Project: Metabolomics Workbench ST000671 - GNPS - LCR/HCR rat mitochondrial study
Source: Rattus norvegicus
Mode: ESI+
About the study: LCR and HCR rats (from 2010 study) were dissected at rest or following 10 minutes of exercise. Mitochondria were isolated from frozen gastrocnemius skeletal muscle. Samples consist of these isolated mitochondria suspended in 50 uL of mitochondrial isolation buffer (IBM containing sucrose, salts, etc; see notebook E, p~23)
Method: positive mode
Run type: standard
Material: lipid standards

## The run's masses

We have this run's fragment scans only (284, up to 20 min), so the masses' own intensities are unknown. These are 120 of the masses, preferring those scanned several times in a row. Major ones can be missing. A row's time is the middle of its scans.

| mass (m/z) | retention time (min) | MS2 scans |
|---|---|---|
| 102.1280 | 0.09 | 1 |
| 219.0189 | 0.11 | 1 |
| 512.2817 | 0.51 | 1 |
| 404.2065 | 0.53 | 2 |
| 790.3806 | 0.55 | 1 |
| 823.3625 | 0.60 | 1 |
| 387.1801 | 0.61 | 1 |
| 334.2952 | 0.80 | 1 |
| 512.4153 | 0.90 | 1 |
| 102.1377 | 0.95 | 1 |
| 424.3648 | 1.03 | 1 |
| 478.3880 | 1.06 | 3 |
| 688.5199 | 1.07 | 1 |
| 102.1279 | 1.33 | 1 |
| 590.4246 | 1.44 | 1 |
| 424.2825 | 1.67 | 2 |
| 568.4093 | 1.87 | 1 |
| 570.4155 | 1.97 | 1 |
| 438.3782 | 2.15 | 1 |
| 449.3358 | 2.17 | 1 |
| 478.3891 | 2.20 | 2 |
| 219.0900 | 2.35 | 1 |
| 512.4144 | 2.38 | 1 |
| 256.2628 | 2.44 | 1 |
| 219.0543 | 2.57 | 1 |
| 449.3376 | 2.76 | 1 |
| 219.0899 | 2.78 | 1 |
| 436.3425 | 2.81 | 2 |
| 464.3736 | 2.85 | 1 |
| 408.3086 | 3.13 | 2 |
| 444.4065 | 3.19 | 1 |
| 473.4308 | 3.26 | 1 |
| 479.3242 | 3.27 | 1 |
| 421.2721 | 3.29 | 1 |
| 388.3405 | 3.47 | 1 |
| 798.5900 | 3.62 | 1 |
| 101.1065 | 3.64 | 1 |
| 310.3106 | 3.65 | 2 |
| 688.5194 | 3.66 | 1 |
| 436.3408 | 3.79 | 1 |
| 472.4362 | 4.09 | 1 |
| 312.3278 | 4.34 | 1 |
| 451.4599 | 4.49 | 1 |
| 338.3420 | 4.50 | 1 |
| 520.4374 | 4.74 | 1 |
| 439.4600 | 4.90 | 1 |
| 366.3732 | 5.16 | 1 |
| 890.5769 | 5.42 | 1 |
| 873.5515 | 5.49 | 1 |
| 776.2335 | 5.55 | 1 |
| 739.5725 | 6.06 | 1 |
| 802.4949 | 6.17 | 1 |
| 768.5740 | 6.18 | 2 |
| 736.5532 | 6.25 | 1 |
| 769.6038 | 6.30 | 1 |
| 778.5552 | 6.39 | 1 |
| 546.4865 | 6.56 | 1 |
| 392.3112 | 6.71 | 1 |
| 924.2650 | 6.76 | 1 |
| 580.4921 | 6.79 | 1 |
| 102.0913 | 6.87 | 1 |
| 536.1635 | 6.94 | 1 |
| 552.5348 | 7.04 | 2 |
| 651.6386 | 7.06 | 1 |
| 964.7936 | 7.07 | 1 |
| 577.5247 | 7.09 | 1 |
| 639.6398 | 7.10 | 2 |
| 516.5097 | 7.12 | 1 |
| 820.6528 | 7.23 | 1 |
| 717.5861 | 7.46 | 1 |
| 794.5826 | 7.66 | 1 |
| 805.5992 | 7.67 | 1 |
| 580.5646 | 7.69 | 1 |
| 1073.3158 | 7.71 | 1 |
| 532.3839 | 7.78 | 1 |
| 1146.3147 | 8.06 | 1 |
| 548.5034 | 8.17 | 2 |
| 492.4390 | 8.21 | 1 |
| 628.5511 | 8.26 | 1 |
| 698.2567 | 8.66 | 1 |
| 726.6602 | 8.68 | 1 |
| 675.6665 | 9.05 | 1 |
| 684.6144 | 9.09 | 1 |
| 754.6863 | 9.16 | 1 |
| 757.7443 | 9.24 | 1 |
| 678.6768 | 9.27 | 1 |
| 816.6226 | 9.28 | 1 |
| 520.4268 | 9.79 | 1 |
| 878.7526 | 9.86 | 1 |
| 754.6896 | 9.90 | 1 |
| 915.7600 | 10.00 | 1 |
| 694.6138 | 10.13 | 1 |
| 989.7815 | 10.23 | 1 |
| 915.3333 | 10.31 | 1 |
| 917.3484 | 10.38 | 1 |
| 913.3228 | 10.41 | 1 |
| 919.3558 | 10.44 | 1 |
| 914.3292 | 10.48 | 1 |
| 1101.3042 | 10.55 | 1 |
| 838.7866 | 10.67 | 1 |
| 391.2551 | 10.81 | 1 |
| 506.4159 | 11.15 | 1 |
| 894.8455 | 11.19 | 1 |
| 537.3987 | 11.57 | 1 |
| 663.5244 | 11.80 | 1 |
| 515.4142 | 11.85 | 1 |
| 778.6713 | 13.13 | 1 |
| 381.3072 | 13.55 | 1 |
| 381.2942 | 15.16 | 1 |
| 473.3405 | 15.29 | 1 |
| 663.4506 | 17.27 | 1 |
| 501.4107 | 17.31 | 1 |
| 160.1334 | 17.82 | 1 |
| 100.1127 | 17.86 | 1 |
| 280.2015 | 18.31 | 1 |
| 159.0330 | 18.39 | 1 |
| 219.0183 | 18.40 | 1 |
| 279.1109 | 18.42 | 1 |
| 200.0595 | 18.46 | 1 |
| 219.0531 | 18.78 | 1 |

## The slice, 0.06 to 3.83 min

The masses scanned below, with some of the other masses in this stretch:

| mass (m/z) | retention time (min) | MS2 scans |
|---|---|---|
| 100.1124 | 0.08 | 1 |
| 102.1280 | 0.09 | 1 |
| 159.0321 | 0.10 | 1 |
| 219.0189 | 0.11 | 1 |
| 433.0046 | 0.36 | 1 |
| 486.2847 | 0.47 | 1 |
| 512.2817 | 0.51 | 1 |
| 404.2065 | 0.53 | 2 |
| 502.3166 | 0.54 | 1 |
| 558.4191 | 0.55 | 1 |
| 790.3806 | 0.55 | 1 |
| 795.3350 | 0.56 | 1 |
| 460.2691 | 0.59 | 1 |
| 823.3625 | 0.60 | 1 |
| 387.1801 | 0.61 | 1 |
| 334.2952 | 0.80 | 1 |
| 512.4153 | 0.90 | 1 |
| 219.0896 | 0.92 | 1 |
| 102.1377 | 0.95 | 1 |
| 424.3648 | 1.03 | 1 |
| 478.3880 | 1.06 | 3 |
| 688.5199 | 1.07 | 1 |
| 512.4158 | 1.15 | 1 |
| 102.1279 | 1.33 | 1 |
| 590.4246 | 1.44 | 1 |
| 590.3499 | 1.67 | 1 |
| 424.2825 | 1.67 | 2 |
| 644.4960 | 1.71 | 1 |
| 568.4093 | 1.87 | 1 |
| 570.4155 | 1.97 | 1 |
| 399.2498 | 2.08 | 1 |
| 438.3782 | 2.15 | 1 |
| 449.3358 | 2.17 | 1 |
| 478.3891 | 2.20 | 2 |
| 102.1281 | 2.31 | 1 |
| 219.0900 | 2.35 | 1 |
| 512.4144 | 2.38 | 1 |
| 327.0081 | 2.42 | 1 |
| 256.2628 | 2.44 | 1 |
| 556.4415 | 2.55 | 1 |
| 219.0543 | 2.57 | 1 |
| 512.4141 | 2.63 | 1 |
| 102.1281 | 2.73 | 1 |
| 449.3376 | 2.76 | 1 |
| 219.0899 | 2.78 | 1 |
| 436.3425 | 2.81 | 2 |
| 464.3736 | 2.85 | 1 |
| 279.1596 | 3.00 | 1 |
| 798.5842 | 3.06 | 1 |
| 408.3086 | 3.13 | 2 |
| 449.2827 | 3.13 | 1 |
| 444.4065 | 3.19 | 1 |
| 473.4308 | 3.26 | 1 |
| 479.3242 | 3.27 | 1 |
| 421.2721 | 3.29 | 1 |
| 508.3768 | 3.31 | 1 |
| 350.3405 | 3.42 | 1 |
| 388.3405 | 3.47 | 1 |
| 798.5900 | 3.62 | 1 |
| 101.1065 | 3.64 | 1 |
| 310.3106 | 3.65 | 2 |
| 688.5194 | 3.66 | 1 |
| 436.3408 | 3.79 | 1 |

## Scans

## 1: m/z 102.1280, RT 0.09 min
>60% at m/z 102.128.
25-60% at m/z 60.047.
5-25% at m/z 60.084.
Ion formula probably C6H16N+.

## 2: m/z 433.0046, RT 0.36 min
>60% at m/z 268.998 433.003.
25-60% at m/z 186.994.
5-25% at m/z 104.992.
Reads as salt cluster ion (C10H15O10Na6+). (p = 0.83)

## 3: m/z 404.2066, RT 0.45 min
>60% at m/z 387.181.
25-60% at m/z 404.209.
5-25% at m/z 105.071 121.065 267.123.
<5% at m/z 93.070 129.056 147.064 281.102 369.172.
Likely formula C22H26O6 ([M+NH4]+, ion C22H30NO6+). (p = 0.99).
Peaks: 105.071 C8H9+; 121.065 C8H9O+; 147.064 C6H11O4+; 267.123 C14H19O5+ loss of C8H11NO; 281.102 C14H17O6+ loss of C8H13N; 369.172 C22H25O5+ loss of H2O + NH3; 387.181 C22H27O6+ loss of NH3; 404.209 precursor
Chance of each structure for C22H26O6 [M+NH4]+: Cc1ccc(C2OC3COC(c4ccc(C)cc4)OC3C(C(O)CO)O2)cc1: 47%; Cc1cccc(C2OC3COC(c4cccc(C)c4)OC3C(C(O)CO)O2)c1: 6%; Cc1ccccc1C1OC2COC(c3ccccc3C)OC2C(C(O)CO)O1: 5%; Cc1ccc(C2OCC(C3OC(c4ccc(C)cc4)OC3C(O)CO)O2)cc1: 4%; something else: 38%

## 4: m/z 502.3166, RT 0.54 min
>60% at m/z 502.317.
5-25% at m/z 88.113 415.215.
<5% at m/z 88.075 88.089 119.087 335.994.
Low-mass fragments fit 88.113 C5H14N+, 88.075 C4H10NO+.

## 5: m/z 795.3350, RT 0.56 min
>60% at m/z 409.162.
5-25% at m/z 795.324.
Comes out with scan 3, and the two masses fit one molecule, C22H26O6, as [M+NH4]+ there and [2M+Na]+ here. So this ion is probably C44H52NaO12+.

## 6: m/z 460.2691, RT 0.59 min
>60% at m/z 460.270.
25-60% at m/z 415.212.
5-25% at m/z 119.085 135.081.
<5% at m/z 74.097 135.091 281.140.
Ion formula probably C26H38NO6+. (p = 0.59).
Peaks: 74.097 C4H12N+; 119.085 C9H11+; 135.081 C9H11O+; 281.140 C15H21O5+ loss of C11H17NO; 415.212 C24H31O6+ loss of C2H7N; 460.270 precursor

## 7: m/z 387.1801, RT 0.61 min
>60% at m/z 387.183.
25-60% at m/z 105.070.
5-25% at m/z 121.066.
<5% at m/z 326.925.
Elutes with scan 3, and together they fit one molecule, C22H26O6, as [M+NH4]+ there and [M+H]+ here. The ion is then C22H27O6+.
Peaks: 105.070 C8H9+; 121.066 C8H9O+; 387.183 precursor
Chance of each structure for C22H26O6 [M+H]+: Cc1ccc(C2OC3COC(c4ccc(C)cc4)OC3C(C(O)CO)O2)cc1: 46%; Cc1ccc(C2OC3COC(c4ccccc4C)OC3C(C(O)CO)O2)cc1: 7%; Cc1ccccc1C1OC2COC(c3ccccc3C)OC2C(C(O)CO)O1: 6%; Cc1cccc(C2OC3COC(c4cccc(C)c4)OC3C(C(O)CO)O2)c1: 5%; something else: 36%

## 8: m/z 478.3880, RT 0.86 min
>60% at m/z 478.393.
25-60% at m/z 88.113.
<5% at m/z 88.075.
Ion formula probably C29H52NO4+. (p = 0.85).
Peaks: 88.113 C5H14N+; 478.393 precursor

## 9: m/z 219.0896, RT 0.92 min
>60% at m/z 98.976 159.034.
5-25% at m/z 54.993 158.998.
Likely metal adduct ion. (p = 0.71)

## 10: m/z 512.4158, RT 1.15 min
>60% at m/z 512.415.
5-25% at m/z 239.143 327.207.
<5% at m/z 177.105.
Ion formula probably C26H58NO8+.

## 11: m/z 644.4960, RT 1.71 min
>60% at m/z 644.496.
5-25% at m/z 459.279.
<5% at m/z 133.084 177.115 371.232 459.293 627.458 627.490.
[M+NH4]+ of C32H66O11; a weak lead is CCCCCCCCCCCCOCCOCCOCCOCCOCCOCCOCCOCCOCCOCCO or something close to it. (p = 0.50).
Peaks: 459.279 C20H43O11+ loss of C12H27N; 644.496 precursor
Chance of each structure for C32H66O11 [M+NH4]+: CCCCCCCCCCCCOCCOCCOCCOCCOCCOCCOCCOCCOCCOCCO: 35%; CCCCCCCCCCC(C)OCCOCCOCCOCCOCCOCCOCCOCCOCCOCCO (in silico): 3%; something else: 62%

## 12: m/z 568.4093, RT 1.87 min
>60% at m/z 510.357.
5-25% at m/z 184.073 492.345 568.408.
Tentative formulas, best first: C34H54N3O4+, score 0.12.

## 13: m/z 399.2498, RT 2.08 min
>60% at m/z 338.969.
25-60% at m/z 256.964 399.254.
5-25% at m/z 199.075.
Ion formula probably C18H40O7P+. Some main peaks are unassigned, so the spectrum may be mixed.

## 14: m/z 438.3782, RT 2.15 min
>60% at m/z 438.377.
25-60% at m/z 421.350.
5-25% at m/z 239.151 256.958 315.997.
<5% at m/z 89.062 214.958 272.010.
Composition C23H52NO6+; not identified further. A better scan would help confirm this.

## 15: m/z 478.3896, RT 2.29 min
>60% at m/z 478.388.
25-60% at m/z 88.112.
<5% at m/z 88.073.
Ion formula probably C29H52NO4+. (p = 0.55).
Peaks: 88.112 C5H14N+; 478.388 precursor

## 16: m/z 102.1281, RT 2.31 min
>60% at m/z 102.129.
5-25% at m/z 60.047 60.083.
Ion formula probably C6H16N+.

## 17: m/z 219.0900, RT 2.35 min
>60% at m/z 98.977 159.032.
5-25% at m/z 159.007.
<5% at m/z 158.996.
Likely metal adduct ion. (p = 0.71)

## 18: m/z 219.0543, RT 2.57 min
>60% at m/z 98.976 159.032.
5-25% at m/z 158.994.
Likely metal adduct ion. (p = 0.60)

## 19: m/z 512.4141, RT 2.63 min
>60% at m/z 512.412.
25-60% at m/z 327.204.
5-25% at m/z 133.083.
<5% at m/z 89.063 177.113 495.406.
Likely formula C26H54O8 ([M+NH4]+, ion C26H58NO8+). (p = 0.75).
Peaks: 177.113 C8H17O4+; 327.204 C14H31O8+ loss of C12H27N; 512.412 precursor
Chance of each structure for C26H54O8 [M+NH4]+: Dodecylheptaglycol, CCCCCCCCCCCCOCCOCCOCCOCCOCCOCCOCCO: 15%; CCCCCCCCCCC(C)OCCOCCOCCOCCOCCOCCOCCO (in silico): 4%; something else: 81%

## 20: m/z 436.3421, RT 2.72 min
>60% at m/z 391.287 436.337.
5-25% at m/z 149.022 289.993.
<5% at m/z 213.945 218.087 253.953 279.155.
Tentative formulas, best first: C26H46NO4+, score 0.66. Mass differences fit C2H7N to 391.287.

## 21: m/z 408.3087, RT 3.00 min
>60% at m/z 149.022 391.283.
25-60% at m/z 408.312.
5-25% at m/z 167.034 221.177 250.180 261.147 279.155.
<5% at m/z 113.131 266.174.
Likely formula C24H38O4 ([M+NH4]+, ion C24H42NO4+). (p = 0.87). Likely class: Benzene and substituted derivatives.
Peaks: 167.034 C8H7O4+; 221.177 C14H23NO+•; 250.180 C15H24NO2+ loss of C9H18O2; 266.174 C15H24NO3+ loss of C9H18O; 391.283 C24H39O4+ loss of NH3; 408.312 precursor

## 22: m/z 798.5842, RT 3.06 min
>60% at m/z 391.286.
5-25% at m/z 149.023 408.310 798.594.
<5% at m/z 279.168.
Comes out with scan 21, and the two masses fit one molecule, C24H38O4, as [M+NH4]+ there and [2M+NH4]+ here. So this ion is probably C48H80NO8+.
Peaks: 149.023 C8H5O3+; 391.286 C24H39O4+; 408.310 C24H42NO4+; 798.594 precursor

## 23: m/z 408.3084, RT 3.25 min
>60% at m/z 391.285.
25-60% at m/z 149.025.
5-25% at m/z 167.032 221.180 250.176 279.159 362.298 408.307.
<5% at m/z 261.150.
Likely formula C24H38O4 ([M+NH4]+, ion C24H42NO4+). (p = 0.87).
Peaks: 279.159 C16H23O4+ loss of C8H19N; 391.285 C24H39O4+ loss of NH3; 408.307 precursor

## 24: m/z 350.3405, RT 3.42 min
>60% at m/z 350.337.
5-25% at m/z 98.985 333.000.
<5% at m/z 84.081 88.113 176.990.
Low-mass fragments fit 88.113 C5H14N+, 84.081 C5H10N+.

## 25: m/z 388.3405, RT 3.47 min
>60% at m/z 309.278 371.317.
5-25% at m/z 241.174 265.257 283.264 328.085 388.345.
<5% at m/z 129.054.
Ion formula probably C22H46NO4+. (p = 0.60).
Peaks: 129.054 C6H9O3+; 283.264 C18H35O2+ loss of C4H11NO2; 309.278 C20H37O2+; 371.317 C22H43O4+ loss of NH3; 388.345 precursor

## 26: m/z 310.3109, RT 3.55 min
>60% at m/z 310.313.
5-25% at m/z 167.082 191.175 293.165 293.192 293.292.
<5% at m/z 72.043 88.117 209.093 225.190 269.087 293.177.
Ion formula probably C20H40NO+. This spectrum alone may not be enough to confirm it.

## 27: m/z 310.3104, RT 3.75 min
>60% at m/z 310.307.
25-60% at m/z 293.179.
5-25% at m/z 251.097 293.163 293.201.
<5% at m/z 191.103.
Ion formula probably C20H40NO+.

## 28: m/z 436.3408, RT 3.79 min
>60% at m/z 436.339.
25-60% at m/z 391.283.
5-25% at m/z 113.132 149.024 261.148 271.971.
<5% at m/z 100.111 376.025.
Mass differences fit C2H7N to 391.283. Low-mass fragments fit 113.132 C8H17+.

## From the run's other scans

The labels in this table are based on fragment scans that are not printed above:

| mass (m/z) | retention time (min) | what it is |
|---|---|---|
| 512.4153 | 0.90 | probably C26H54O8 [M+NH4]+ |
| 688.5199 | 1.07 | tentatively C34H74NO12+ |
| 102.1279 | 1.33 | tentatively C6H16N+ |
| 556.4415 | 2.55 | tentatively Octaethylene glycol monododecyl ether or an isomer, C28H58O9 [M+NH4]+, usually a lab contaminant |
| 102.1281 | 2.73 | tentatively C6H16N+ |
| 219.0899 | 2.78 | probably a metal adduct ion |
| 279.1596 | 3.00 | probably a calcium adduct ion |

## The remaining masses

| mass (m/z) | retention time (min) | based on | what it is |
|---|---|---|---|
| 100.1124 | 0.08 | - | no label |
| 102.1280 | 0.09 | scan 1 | tentatively C6H16N+ |
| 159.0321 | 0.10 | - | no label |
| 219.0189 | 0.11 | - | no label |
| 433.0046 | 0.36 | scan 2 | probably a salt cluster ion |
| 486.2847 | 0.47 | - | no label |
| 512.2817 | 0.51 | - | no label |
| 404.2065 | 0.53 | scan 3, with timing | probably [M+NH4]+ of the molecule that gives 387.1801 (C22H26O6) |
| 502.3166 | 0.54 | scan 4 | no label |
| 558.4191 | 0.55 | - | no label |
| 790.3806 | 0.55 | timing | probably [2M+NH4]+ of the molecule that gives 387.1801 (C22H26O6) |
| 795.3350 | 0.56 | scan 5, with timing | probably [2M+Na]+ of the molecule that gives 387.1801 (C22H26O6) |
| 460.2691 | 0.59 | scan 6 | tentatively C26H38NO6+ |
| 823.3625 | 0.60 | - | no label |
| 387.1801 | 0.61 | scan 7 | probably C22H26O6 [M+H]+ |
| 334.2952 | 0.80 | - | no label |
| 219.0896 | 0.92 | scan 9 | probably a metal adduct ion |
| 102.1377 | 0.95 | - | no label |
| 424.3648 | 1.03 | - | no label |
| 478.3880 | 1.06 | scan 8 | tentatively C29H52NO4+ |
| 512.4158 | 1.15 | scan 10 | tentatively C26H58NO8+ |
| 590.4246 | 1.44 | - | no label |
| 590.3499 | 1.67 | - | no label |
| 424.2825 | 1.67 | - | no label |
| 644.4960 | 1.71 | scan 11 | tentatively CCCCCCCCCCCCOCCOCCOCCOCCOCCOCCOCCOCCOCCOCCO or an isomer, C32H66O11 [M+NH4]+, usually a lab contaminant |
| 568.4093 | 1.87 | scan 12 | no label |
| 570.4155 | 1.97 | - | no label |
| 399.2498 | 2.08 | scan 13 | tentatively C18H40O7P+ (the spectrum may be mixed) |
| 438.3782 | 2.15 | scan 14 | probably C23H52NO6+ |
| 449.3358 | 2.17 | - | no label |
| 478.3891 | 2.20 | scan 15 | tentatively C29H52NO4+ |
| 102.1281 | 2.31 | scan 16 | tentatively C6H16N+ |
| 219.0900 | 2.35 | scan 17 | probably a metal adduct ion |
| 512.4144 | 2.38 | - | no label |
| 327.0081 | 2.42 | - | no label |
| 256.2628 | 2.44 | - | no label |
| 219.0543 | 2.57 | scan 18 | probably a metal adduct ion |
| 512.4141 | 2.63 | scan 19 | probably C26H54O8 [M+NH4]+ |
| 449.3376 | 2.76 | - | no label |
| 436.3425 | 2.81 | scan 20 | no label |
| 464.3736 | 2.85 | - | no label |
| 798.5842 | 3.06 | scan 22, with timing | probably [2M+NH4]+ of the molecule that gives 408.3086 (C24H38O4) |
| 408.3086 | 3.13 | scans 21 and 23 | probably C24H38O4 [M+NH4]+ |
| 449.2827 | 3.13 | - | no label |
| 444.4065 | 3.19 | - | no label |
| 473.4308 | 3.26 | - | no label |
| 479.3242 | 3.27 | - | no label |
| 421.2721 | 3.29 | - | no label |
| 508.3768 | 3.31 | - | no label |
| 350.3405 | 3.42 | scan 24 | no label |
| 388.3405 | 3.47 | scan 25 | tentatively C22H46NO4+ |
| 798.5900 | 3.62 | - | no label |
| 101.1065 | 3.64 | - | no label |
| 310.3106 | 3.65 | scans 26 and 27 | tentatively C20H40NO+ |
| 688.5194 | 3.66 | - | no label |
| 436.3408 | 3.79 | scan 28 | no label |

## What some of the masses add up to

- At 0.61 min, 4 masses probably come from one molecule, C22H26O6: 387.1801 [M+H]+, 404.2065 [M+NH4]+, 795.3350 [2M+Na]+ and 790.3806 [2M+NH4]+.
- At 3.13 min, 2 masses probably come from one molecule, C24H38O4: 408.3086 [M+NH4]+ and 798.5842 [2M+NH4]+.